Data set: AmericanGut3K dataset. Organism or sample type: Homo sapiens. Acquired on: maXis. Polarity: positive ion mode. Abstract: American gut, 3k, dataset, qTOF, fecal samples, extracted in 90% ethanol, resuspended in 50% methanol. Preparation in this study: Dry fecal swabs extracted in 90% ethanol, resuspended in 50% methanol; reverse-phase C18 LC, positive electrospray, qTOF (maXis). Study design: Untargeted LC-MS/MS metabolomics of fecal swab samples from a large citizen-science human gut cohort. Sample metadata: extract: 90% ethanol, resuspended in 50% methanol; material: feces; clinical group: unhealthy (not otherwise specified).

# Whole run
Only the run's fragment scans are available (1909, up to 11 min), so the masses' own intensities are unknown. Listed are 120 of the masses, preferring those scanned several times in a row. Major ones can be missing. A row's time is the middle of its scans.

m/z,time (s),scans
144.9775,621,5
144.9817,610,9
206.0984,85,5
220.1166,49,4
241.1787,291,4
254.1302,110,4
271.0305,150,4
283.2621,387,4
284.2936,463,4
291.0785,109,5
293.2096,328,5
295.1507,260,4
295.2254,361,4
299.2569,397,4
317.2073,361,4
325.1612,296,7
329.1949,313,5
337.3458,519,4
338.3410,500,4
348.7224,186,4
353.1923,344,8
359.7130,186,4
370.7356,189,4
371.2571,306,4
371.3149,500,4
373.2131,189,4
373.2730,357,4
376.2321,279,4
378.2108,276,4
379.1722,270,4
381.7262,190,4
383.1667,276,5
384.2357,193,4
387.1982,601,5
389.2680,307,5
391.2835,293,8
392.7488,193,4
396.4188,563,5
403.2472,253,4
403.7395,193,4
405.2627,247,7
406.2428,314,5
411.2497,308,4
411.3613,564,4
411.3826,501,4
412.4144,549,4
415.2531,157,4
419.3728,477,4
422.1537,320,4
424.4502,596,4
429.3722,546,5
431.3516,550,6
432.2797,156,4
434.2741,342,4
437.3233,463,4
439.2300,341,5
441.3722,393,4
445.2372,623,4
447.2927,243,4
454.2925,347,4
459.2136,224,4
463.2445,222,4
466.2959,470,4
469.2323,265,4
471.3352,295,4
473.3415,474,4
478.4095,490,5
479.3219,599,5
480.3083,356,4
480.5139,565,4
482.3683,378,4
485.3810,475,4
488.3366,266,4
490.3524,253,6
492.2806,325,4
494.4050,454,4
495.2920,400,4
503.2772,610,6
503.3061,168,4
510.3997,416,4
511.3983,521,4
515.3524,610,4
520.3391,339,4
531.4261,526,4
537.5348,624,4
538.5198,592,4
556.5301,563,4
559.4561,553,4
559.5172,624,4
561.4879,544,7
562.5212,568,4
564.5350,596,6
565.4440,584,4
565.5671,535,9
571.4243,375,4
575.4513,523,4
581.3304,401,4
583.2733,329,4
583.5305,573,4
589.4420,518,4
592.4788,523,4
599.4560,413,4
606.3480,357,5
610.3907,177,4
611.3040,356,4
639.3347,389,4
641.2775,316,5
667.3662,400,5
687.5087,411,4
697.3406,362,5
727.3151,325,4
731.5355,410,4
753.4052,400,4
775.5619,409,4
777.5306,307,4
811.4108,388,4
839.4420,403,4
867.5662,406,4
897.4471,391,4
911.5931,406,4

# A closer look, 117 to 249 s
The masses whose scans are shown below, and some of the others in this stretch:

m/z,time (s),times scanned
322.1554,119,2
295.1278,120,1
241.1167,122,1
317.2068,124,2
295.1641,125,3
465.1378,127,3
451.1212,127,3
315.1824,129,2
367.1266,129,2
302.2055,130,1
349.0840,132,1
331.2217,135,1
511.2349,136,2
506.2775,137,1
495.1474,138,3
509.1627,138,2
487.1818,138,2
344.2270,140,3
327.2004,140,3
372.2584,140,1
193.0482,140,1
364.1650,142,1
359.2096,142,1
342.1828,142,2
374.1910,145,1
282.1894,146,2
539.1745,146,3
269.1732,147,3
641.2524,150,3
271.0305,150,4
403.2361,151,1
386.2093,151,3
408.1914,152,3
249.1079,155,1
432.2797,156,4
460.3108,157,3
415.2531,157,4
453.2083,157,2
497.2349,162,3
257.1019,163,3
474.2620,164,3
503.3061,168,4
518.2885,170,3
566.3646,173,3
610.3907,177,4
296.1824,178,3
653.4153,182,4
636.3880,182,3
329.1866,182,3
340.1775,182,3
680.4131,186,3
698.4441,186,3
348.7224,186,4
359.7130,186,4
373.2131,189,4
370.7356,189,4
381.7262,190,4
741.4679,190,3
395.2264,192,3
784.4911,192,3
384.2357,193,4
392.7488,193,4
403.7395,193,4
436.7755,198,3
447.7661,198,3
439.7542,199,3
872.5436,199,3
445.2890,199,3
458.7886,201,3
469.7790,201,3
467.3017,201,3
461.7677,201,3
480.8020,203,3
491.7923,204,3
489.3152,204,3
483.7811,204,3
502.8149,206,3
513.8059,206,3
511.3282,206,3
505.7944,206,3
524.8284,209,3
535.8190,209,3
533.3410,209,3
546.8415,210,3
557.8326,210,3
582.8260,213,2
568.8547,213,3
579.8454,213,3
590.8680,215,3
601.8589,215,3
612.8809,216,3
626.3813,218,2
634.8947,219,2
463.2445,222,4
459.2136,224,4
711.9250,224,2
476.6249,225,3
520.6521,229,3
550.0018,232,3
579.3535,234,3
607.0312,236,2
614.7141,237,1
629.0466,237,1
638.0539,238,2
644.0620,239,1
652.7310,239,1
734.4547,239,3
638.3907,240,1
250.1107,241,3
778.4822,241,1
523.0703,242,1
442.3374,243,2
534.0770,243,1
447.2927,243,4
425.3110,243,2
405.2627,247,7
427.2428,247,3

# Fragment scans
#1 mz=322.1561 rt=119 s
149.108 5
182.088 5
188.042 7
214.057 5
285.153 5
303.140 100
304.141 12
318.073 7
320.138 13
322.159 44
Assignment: Tentative composition C19H20N3O2+. A better scan would help confirm this.

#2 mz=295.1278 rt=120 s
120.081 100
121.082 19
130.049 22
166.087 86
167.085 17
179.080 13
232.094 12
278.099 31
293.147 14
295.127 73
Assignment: [M+H]+ of C14H18N2O5; best candidate, uncertain: Glutamylphenylalanine, NC(CCC(=O)NC(Cc1ccccc1)C(=O)O)C(=O)O. (p = 0.58).
Candidates for C14H18N2O5 [M+H]+, with the chance of each: Glutamylphenylalanine, NC(CCC(=O)NC(Cc1ccccc1)C(=O)O)C(=O)O: 0.58 | COC(=O)NCCC(=O)NC(Cc1ccccc1)C(=O)O: 0.06 | not listed: 0.36
Fragment ions: 120.081: C8H10N+ | 130.049: C5H8NO3+ | 166.087: C9H12NO2+ | 167.085: C13H11+ | 179.080: C9H11N2O2+ | 232.094: C13H14NO3+ (CH5NO2 lost) | 278.099: C14H16NO5+ (NH3 lost) | 295.127: C14H19N2O5+ precursor

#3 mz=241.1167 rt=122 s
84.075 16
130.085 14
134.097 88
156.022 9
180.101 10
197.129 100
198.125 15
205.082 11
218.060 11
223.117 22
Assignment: C11H17N2O4+; most likely C11H16N2O4 as [M+H]+. No structure assigned. A better scan would help confirm this. (p = 0.85).
Candidates for C11H16N2O4 [M+H]+, with the chance of each: NC(CCCCn1cccc1C(=O)O)C(=O)O (in silico): 0.11 | not listed: 0.89
Fragment ions: 130.085: C6H12NO2+ | 134.097: C9H12N+ | 180.101: C10H14NO2+ (CH3NO2 lost) | 197.129: C10H17N2O2+ (CO2 lost)

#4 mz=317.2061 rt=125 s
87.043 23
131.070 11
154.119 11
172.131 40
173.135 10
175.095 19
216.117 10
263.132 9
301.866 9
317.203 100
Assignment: Ion formula C15H29N2O5+; adduct and structure open. A better scan would help confirm this.

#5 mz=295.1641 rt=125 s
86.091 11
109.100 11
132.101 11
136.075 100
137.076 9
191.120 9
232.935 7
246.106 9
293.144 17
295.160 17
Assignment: [M+H]+ of C15H22N2O4; a weak lead is H-Tyr-Ile-OH, CCC(C)C(NC(=O)C(N)Cc1ccc(O)cc1)C(=O)O or something close to it. (p = 0.58). Class: Carboxylic acids and derivatives.
Candidates for C15H22N2O4 [M+H]+, with the chance of each: H-Tyr-Ile-OH, CCC(C)C(NC(=O)C(N)Cc1ccc(O)cc1)C(=O)O: 0.15 | H-Tyr-Leu-OH, CC(C)CC(NC(=O)C(N)Cc1ccc(O)cc1)C(=O)O: 0.04 | not listed: 0.81
Fragment ions: 109.100: C8H13+ | 132.101: C6H14NO2+ | 136.075: C8H10NO+ | 295.160: C15H23N2O4+ precursor

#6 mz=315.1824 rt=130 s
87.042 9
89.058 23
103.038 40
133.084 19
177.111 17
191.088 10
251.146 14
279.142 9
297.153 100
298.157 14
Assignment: Likely magnesium adduct ion: MgC15H31O3S+. (p = 0.50)

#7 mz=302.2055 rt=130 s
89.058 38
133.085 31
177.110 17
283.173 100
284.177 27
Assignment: Likely magnesium adduct ion: MgC16H31O2Na+. (p = 0.53)

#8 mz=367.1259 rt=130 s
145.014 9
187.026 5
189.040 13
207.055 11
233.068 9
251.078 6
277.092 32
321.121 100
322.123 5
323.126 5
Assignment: C20H19N2O5+; most likely C20H18N2O5 as [M+H]+. No structure assigned. A better scan would help confirm this. (p = 0.75).
Fragment ions: 207.055: C13H7N2O+ | 233.068: C15H9N2O+ | 251.078: C15H11N2O2+ | 321.121: C19H17N2O3+ (CH2O2 lost)

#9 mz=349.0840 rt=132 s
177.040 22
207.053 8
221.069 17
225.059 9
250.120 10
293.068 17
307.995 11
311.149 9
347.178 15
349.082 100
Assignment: No confident formula. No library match.

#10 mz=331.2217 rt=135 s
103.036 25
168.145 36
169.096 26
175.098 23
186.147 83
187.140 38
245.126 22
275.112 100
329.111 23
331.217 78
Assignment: Ion formula C16H31N2O5+; adduct and structure open. A better scan would help confirm this. Some main peaks are unassigned, so the spectrum may be mixed.

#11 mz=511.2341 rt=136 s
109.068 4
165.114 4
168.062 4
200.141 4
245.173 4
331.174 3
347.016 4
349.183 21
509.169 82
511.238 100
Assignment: Tentative composition C20H40NaO13+. This ion alone may not settle the call.

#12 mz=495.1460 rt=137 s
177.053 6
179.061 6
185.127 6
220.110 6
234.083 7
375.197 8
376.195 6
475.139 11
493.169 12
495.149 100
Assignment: Tentative composition C19H28KN4O9+. This ion alone may not settle the call. (p = 0.79).
Fragment ions: 179.061: C12H7N2+ | 185.127: C9H17N2O2+ | 234.083: C6H17KN3O4+ | 495.149: C19H28KN4O9+ precursor

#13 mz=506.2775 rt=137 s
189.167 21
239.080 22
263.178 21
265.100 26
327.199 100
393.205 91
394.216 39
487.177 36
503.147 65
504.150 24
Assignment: Tentative composition C20H44NO13+. A better scan would help confirm this.

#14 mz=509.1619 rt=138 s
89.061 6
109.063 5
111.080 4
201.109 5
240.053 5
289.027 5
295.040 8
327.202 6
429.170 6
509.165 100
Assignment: Tentative composition C22H30NaO12+. A better scan would help confirm this.

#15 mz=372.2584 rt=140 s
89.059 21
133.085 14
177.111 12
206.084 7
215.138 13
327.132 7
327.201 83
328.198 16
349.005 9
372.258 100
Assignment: Mass differences fit C2H7N to 327.201. Small ions: 89.059 C4H9O2+. No confident formula. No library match.

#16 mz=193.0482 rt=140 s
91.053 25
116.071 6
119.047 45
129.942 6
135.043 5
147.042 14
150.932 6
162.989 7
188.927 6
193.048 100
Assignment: C10H9O4+; most likely C10H8O4 as [M+H]+. No structure assigned. A better scan would help confirm this. (p = 0.79).
Fragment ions: 91.053: C7H7+ | 119.047: C8H7O+ (C2H2O3 lost) | 135.043: C8H7O2+ (C2H2O2 lost) | 147.042: C9H7O2+ (CH2O2 lost) | 193.048: C10H9O4+ precursor

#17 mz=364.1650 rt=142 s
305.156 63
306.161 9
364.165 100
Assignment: Ion formula C21H22N3O3+; adduct and structure open. A better scan would help confirm this.

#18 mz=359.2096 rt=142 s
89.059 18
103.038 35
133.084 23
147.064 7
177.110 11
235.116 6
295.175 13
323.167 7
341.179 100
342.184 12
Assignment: Likely magnesium adduct ion: MgC17H35O4S+. (p = 0.81)

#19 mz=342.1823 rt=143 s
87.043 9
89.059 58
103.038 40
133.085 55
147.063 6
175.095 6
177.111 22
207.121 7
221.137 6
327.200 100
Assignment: Likely magnesium adduct ion: MgC18H28N3S+. (p = 0.64)

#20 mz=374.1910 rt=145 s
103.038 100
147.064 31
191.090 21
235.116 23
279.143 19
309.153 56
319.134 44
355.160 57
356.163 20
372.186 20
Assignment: Small ions: 103.038 C4H7O3+. No confident formula. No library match.

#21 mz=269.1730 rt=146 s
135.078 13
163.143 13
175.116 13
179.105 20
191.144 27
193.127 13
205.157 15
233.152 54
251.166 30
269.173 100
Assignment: Tentative composition C15H25O4+. (p = 0.85).
Fragment ions: 135.078: C9H11O+ | 179.105: C11H15O2+ (C4H10O2 lost) | 191.144: C13H19O+ (C2H6O3 lost) | 205.157: C14H21O+ (CH2O2 + H2O lost) | 233.152: C15H21O2+ (2 H2O lost) | 269.173: C15H25O4+ precursor

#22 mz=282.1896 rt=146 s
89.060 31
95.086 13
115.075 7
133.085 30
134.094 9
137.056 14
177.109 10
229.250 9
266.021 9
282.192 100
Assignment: Tentative composition C12H28NO6+. A better scan would help confirm this.

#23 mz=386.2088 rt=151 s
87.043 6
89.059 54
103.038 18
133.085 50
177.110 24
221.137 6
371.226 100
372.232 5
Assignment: Likely magnesium adduct ion: MgC13H34N2O9+. (p = 0.74)

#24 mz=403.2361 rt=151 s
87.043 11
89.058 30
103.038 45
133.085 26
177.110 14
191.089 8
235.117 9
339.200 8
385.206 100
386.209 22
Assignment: Likely magnesium adduct ion: MgC14H36N4O6Na+. (p = 0.73)

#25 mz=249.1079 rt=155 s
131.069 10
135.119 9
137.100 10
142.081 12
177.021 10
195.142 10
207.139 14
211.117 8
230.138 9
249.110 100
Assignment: Tentative composition C12H18NaO4+. This ion alone may not settle the call.

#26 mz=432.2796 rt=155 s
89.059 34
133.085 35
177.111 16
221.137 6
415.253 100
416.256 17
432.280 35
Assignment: Likely Nonaethylene glycol, OCCOCCOCCOCCOCCOCCOCCOCCOCCO (C18H38O10, [M+NH4]+). (p = 0.87).
Candidates for C18H38O10 [M+NH4]+, with the chance of each: Nonaethylene glycol, OCCOCCOCCOCCOCCOCCOCCOCCOCCO: 0.87 | not listed: 0.13
Fragment ions: 89.059: C4H9O2+ | 133.085: C6H13O3+ | 177.111: C8H17O4+ | 221.137: C10H21O5+ | 415.253: C18H39O10+ (NH3 lost) | 432.280: C18H42NO10+ precursor

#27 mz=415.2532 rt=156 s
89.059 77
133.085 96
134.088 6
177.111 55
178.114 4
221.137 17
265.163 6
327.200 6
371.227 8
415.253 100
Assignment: Appears at about the same time as scan 26, and the two masses fit one molecule, C18H38O10, as [M+NH4]+ there and [M+H]+ here. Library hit: Nonaethylene glycol; C18H38O10; [M+H]+; OCCOCCOCCOCCOCCOCCOCCOCCOCCO.
Fragment ions: 89.059: C4H9O2+ | 133.085: C6H13O3+ | 177.111: C8H17O4+ | 221.137: C10H21O5+ | 265.163: C12H25O6+ | 327.200: C14H31O8+ (C4H8O2 lost) | 371.227: C16H35O9+ (C2H4O lost) | 415.253: C18H39O10+ precursor

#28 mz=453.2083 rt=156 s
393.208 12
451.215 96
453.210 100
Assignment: Comes out with scan 26, and the two masses fit one molecule, C18H38O10, as [M+NH4]+ there and [M+K]+ here. So this ion is probably C18H38KO10+.

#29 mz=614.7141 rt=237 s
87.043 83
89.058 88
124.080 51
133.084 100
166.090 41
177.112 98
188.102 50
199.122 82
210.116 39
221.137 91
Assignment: Small ions: 89.058 C4H9O2+, 87.043 C4H7O2+. No confident formula. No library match.

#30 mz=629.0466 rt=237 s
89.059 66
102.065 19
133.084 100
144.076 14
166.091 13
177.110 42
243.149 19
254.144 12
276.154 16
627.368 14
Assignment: Small ions: 89.059 C4H9O2+. No confident formula. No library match.

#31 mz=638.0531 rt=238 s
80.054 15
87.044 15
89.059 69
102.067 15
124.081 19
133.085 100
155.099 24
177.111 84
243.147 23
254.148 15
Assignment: Small ions: 89.059 C4H9O2+, 87.044 C4H7O2+. No confident formula. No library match.

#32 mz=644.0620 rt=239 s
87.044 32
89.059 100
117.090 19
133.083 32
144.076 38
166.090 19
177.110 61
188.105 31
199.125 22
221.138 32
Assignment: Small ions: 89.059 C4H9O2+, 87.044 C4H7O2+. No confident formula. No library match.

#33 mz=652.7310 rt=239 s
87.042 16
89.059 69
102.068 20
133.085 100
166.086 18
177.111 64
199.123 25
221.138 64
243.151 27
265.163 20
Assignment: Small ions: 89.059 C4H9O2+. No confident formula. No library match.

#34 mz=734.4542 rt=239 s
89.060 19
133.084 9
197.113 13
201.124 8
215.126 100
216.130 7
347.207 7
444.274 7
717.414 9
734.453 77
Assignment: C33H68NO16+; most likely C33H64O16 as [M+NH4]+. No structure assigned. A better scan would help confirm this. (p = 0.85).
Candidates for C33H64O16 [M+NH4]+, with the chance of each: O=C(O)CCCCCCCC(=O)OCCOCCOCCOCCOCCOCCOCCOCCOCCOCCOCCOCCO (in silico): 0.16 | not listed: 0.84
Fragment ions: 89.060: C4H9O2+ | 133.084: C6H13O3+ | 215.126: C11H19O4+ | 444.274: C19H42NO10+ | 734.453: C33H68NO16+ precursor

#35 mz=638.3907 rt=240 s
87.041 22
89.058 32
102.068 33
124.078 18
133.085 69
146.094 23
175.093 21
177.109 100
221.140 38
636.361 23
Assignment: Small ions: 89.058 C4H9O2+. No confident formula. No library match.

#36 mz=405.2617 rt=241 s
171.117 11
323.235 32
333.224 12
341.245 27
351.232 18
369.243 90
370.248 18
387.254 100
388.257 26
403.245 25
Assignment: C24H37O5+; most likely C24H36O5 as [M+H]+. No structure assigned. (p = 0.93).
Candidates for C24H36O5 [M+H]+, with the chance of each: 7beta-hydroxy-3,12-dioxo-5beta-cholan-24-oate, CC(CCC(=O)O)C1CCC2C3C(O)CC4CC(=O)CCC4(C)C3CC(=O)C12C: 0.19 | 3alpha-Hydroxy-1,7-dioxo-5beta-cholan-24-oic Acid, CC(CCC(=O)O)C1CCC2C3C(=O)CC4CC(O)CC(=O)C4(C)C3CCC12C: 0.05 | 6,7-diketolithocholic acid, CC(CCC(=O)O)C1CCC2C3C(=O)C(=O)C4CC(O)CCC4(C)C3CCC12C: 0.05 | 2beta,3beta-Dihydroxy-6-oxo-5alpha-chol-7-en-24-oic acid, CC(CCC(=O)O)C1CCC2C3=CC(=O)C4CC(O)C(O)CC4(C)C3CCC21C: 0.03 | not listed: 0.68
Fragment ions: 171.117: C13H15+ | 323.235: C23H31O+ | 341.245: C23H33O2+ (CH2O2 + H2O lost) | 351.232: C24H31O2+ (3 H2O lost) | 369.243: C24H33O3+ (2 H2O lost) | 387.254: C24H35O4+ (H2O lost)

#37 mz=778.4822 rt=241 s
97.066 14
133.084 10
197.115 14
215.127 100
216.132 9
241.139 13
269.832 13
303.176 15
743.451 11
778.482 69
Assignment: C35H72NO17+; most likely C35H68O17 as [M+NH4]+. No structure assigned. A better scan would help confirm this. (p = 0.85).
Candidates for C35H68O17 [M+NH4]+, with the chance of each: O=C(O)CCCCCCCC(=O)OCCOCCOCCOCCOCCOCCOCCOCCOCCOCCOCCOCCOCCO (in silico): 0.16 | not listed: 0.84
Fragment ions: 97.066: C6H9O+ | 133.084: C6H13O3+ | 197.115: C11H17O3+ | 215.127: C11H19O4+ | 303.176: C15H27O6+ | 778.482: C35H72NO17+ precursor

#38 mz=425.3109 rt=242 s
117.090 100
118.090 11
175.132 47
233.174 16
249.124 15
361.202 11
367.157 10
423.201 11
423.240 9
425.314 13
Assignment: Likely PPG (7), CC(O)COC(C)COC(C)COC(C)COC(C)COC(C)COC(C)CO (C21H44O8, [M+H]+). (p = 0.82).
Candidates for C21H44O8 [M+H]+, with the chance of each: PPG (7), CC(O)COC(C)COC(C)COC(C)COC(C)COC(C)COC(C)CO: 0.82 | not listed: 0.18
Fragment ions: 117.090: C6H13O2+ | 175.132: C9H19O3+ | 233.174: C12H25O4+

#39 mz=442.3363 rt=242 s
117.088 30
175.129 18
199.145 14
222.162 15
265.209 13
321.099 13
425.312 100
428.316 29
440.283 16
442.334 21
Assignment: Appears at about the same time as scan 38, and the two masses fit one molecule, C21H44O8, as [M+H]+ there and [M+NH4]+ here. The ion is then C21H48NO8+.

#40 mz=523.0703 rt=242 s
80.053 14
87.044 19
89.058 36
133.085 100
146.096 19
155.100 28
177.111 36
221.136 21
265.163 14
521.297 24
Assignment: Small ions: 89.058 C4H9O2+, 87.044 C4H7O2+. No confident formula. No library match.

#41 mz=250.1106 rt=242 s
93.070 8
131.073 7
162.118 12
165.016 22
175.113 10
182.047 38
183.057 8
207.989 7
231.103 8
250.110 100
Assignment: C11H16N5S+; most likely C11H15N5S as [M+H]+. No structure assigned. A better scan would help confirm this. (p = 0.71).
Candidates for C11H15N5S [M+H]+, with the chance of each: N-(3-methylbut-2-enyl)-2-methylsulfanyl-7H-purin-6-amine, CSc1nc(NCC=C(C)C)c2[nH]cnc2n1: 0.17 | not listed: 0.83
Fragment ions: 93.070: C7H9+ | 182.047: C6H8N5S+ (C5H8 lost) | 250.110: C11H16N5S+ precursor

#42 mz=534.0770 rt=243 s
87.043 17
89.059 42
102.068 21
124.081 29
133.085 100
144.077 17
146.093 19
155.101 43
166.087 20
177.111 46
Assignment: Small ions: 89.059 C4H9O2+, 87.043 C4H7O2+. No confident formula. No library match.

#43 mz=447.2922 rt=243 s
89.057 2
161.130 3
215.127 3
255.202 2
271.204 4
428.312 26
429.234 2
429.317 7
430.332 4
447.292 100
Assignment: Appears at about the same time as scan 38, and the two masses fit one molecule, C21H44O8, as [M+H]+ there and [M+Na]+ here. That would make the ion C21H44NaO8+.

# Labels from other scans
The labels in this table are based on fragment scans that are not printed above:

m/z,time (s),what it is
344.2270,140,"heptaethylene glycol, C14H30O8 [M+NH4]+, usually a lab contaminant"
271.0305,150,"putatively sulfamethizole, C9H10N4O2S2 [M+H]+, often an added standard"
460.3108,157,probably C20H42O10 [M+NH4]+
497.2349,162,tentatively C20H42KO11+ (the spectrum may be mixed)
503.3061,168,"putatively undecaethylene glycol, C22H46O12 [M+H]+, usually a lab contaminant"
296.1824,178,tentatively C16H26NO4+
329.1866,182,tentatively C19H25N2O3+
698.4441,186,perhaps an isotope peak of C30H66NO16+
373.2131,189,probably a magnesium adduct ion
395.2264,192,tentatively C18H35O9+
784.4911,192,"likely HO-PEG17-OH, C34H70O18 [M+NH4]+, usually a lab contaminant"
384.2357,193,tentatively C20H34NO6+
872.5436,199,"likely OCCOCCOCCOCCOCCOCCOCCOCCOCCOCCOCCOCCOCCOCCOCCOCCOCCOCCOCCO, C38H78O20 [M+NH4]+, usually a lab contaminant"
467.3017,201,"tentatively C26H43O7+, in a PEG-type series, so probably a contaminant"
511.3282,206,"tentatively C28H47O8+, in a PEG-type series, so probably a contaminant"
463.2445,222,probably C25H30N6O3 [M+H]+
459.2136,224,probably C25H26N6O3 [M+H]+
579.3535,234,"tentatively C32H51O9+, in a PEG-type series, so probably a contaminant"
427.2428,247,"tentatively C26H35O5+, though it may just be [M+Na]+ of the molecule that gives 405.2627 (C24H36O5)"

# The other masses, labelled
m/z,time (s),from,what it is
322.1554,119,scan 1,tentatively C19H20N3O2+
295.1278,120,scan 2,"tentatively Glutamylphenylalanine, C14H18N2O5 [M+H]+"
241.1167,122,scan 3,probably C11H16N2O4 [M+H]+
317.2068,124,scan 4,probably C15H29N2O5+
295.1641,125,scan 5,"tentatively H-Tyr-Ile-OH or an isomer, C15H22N2O4 [M+H]+"
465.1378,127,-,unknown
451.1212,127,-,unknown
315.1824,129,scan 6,"probably a magnesium adduct ion, in a PEG-type series, so probably a contaminant"
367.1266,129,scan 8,probably C20H18N2O5 [M+H]+
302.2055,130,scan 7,probably a magnesium adduct ion
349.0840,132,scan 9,unknown
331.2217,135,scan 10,probably C16H31N2O5+ (the spectrum may be mixed)
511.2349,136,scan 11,tentatively C20H40NaO13+
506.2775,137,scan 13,tentatively C20H44NO13+
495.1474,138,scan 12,tentatively C19H28KN4O9+
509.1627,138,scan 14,tentatively C22H30NaO12+
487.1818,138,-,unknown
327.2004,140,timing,"probably [M+H]+ of the molecule that gives 344.2270 (heptaethylene glycol), usually a lab contaminant"
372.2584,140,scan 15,unknown
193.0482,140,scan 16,probably C10H8O4 [M+H]+
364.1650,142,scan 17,probably C21H22N3O3+
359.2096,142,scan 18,"probably a magnesium adduct ion, in a PEG-type series, so probably a contaminant"
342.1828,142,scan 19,"probably a magnesium adduct ion, in a PEG-type series, so probably a contaminant"
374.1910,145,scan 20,unknown
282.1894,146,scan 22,tentatively C12H28NO6+
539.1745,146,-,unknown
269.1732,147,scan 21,tentatively C15H25O4+
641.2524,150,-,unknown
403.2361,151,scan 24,"probably a magnesium adduct ion, in a PEG-type series, so probably a contaminant"
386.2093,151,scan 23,"probably a magnesium adduct ion, in a PEG-type series, so probably a contaminant"
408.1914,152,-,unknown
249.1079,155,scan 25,tentatively C12H18NaO4+
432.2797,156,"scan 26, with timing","probably [M+NH4]+ of the molecule that gives 415.2531 (putatively Nonaethylene glycol), usually a lab contaminant"
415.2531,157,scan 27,"putatively Nonaethylene glycol, C18H38O10 [M+H]+, usually a lab contaminant"
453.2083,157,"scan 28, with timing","probably [M+K]+ of the molecule that gives 415.2531 (putatively Nonaethylene glycol), usually a lab contaminant"
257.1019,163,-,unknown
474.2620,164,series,"probably an ethoxylated polymer, one of a series 44.026 Da apart in neutral mass"
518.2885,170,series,"probably an ethoxylated polymer, one of a series 44.026 Da apart in neutral mass"
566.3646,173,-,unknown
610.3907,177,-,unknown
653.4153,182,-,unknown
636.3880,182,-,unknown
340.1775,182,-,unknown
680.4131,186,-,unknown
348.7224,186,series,"probably an ethoxylated polymer, one of a series 44.026 Da apart in neutral mass"
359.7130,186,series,"probably an ethoxylated polymer, one of a series 44.026 Da apart in neutral mass"
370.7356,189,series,"probably an ethoxylated polymer, one of a series 44.026 Da apart in neutral mass"
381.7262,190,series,"probably an ethoxylated polymer, one of a series 44.026 Da apart in neutral mass"
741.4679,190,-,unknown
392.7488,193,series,"probably an ethoxylated polymer, one of a series 44.026 Da apart in neutral mass"
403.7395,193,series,"probably an ethoxylated polymer, one of a series 44.026 Da apart in neutral mass"
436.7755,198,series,"probably an ethoxylated polymer, one of a series 44.026 Da apart in neutral mass"
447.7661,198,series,"probably an ethoxylated polymer, one of a series 44.026 Da apart in neutral mass"
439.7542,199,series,"probably an ethoxylated polymer, one of a series 44.026 Da apart in neutral mass"
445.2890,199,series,"probably an ethoxylated polymer, one of a series 44.026 Da apart in neutral mass"
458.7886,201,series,"probably an ethoxylated polymer, one of a series 44.026 Da apart in neutral mass"
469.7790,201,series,"probably an ethoxylated polymer, one of a series 44.026 Da apart in neutral mass"
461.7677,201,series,"probably an ethoxylated polymer, one of a series 44.026 Da apart in neutral mass"
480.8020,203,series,"probably an ethoxylated polymer, one of a series 44.026 Da apart in neutral mass"
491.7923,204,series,"probably an ethoxylated polymer, one of a series 44.026 Da apart in neutral mass"
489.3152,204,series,"probably an ethoxylated polymer, one of a series 44.026 Da apart in neutral mass"
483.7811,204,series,"probably an ethoxylated polymer, one of a series 44.026 Da apart in neutral mass"
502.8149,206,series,"probably an ethoxylated polymer, one of a series 44.026 Da apart in neutral mass"
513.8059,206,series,"probably an ethoxylated polymer, one of a series 44.026 Da apart in neutral mass"
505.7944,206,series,"probably an ethoxylated polymer, one of a series 44.026 Da apart in neutral mass"
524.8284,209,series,"probably an ethoxylated polymer, one of a series 44.026 Da apart in neutral mass"
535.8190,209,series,"probably an ethoxylated polymer, one of a series 44.026 Da apart in neutral mass"
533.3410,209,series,"probably an ethoxylated polymer, one of a series 44.026 Da apart in neutral mass"
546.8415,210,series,"probably an ethoxylated polymer, one of a series 44.026 Da apart in neutral mass"
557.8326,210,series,"probably an ethoxylated polymer, one of a series 44.026 Da apart in neutral mass"
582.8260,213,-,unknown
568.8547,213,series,"probably an ethoxylated polymer, one of a series 44.026 Da apart in neutral mass"
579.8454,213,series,"probably an ethoxylated polymer, one of a series 44.026 Da apart in neutral mass"
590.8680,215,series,"probably an ethoxylated polymer, one of a series 44.026 Da apart in neutral mass"
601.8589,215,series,"probably an ethoxylated polymer, one of a series 44.026 Da apart in neutral mass"
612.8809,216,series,"probably an ethoxylated polymer, one of a series 44.026 Da apart in neutral mass"
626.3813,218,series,"probably an ethoxylated polymer, one of a series 44.026 Da apart in neutral mass"
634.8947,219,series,"probably an ethoxylated polymer, one of a series 44.026 Da apart in neutral mass"
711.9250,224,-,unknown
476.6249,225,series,"probably an ethoxylated polymer, one of a series 44.026 Da apart in neutral mass"
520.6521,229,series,"probably an ethoxylated polymer, one of a series 44.026 Da apart in neutral mass"
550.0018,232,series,"probably an ethoxylated polymer, one of a series 44.026 Da apart in neutral mass"
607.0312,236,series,"probably an ethoxylated polymer, one of a series 44.026 Da apart in neutral mass"
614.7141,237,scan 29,unknown
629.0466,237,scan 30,unknown
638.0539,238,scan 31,unknown
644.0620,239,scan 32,unknown
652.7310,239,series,"probably an ethoxylated polymer, one of a series 44.026 Da apart in neutral mass"
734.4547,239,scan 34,probably C33H64O16 [M+NH4]+
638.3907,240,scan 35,unknown
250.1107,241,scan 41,probably C11H15N5S [M+H]+
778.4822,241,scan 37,probably C35H68O17 [M+NH4]+
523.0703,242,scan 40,unknown
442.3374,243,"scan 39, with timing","probably [M+NH4]+ of the molecule that gives 425.3110 (likely PPG (7)), usually a lab contaminant"
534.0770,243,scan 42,unknown
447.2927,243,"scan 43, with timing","probably [M+Na]+ of the molecule that gives 425.3110 (likely PPG (7)), usually a lab contaminant"
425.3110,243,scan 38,"likely PPG (7), C21H44O8 [M+H]+, usually a lab contaminant"
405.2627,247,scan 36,probably C24H36O5 [M+H]+

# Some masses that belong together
- At 140 s, 2 masses probably come from one molecule, heptaethylene glycol (C14H30O8), usually a lab contaminant: 344.2270 [M+NH4]+ and 327.2004 [M+H]+.
- At 157 s, 3 masses probably come from one molecule, putatively Nonaethylene glycol (C18H38O10), usually a lab contaminant: 415.2531 [M+H]+, 432.2797 [M+NH4]+ and 453.2083 [M+K]+.
- At 243 s, 3 masses probably come from one molecule, likely PPG (7) (C21H44O8), usually a lab contaminant: 425.3110 [M+H]+, 447.2927 [M+Na]+ and 442.3374 [M+NH4]+.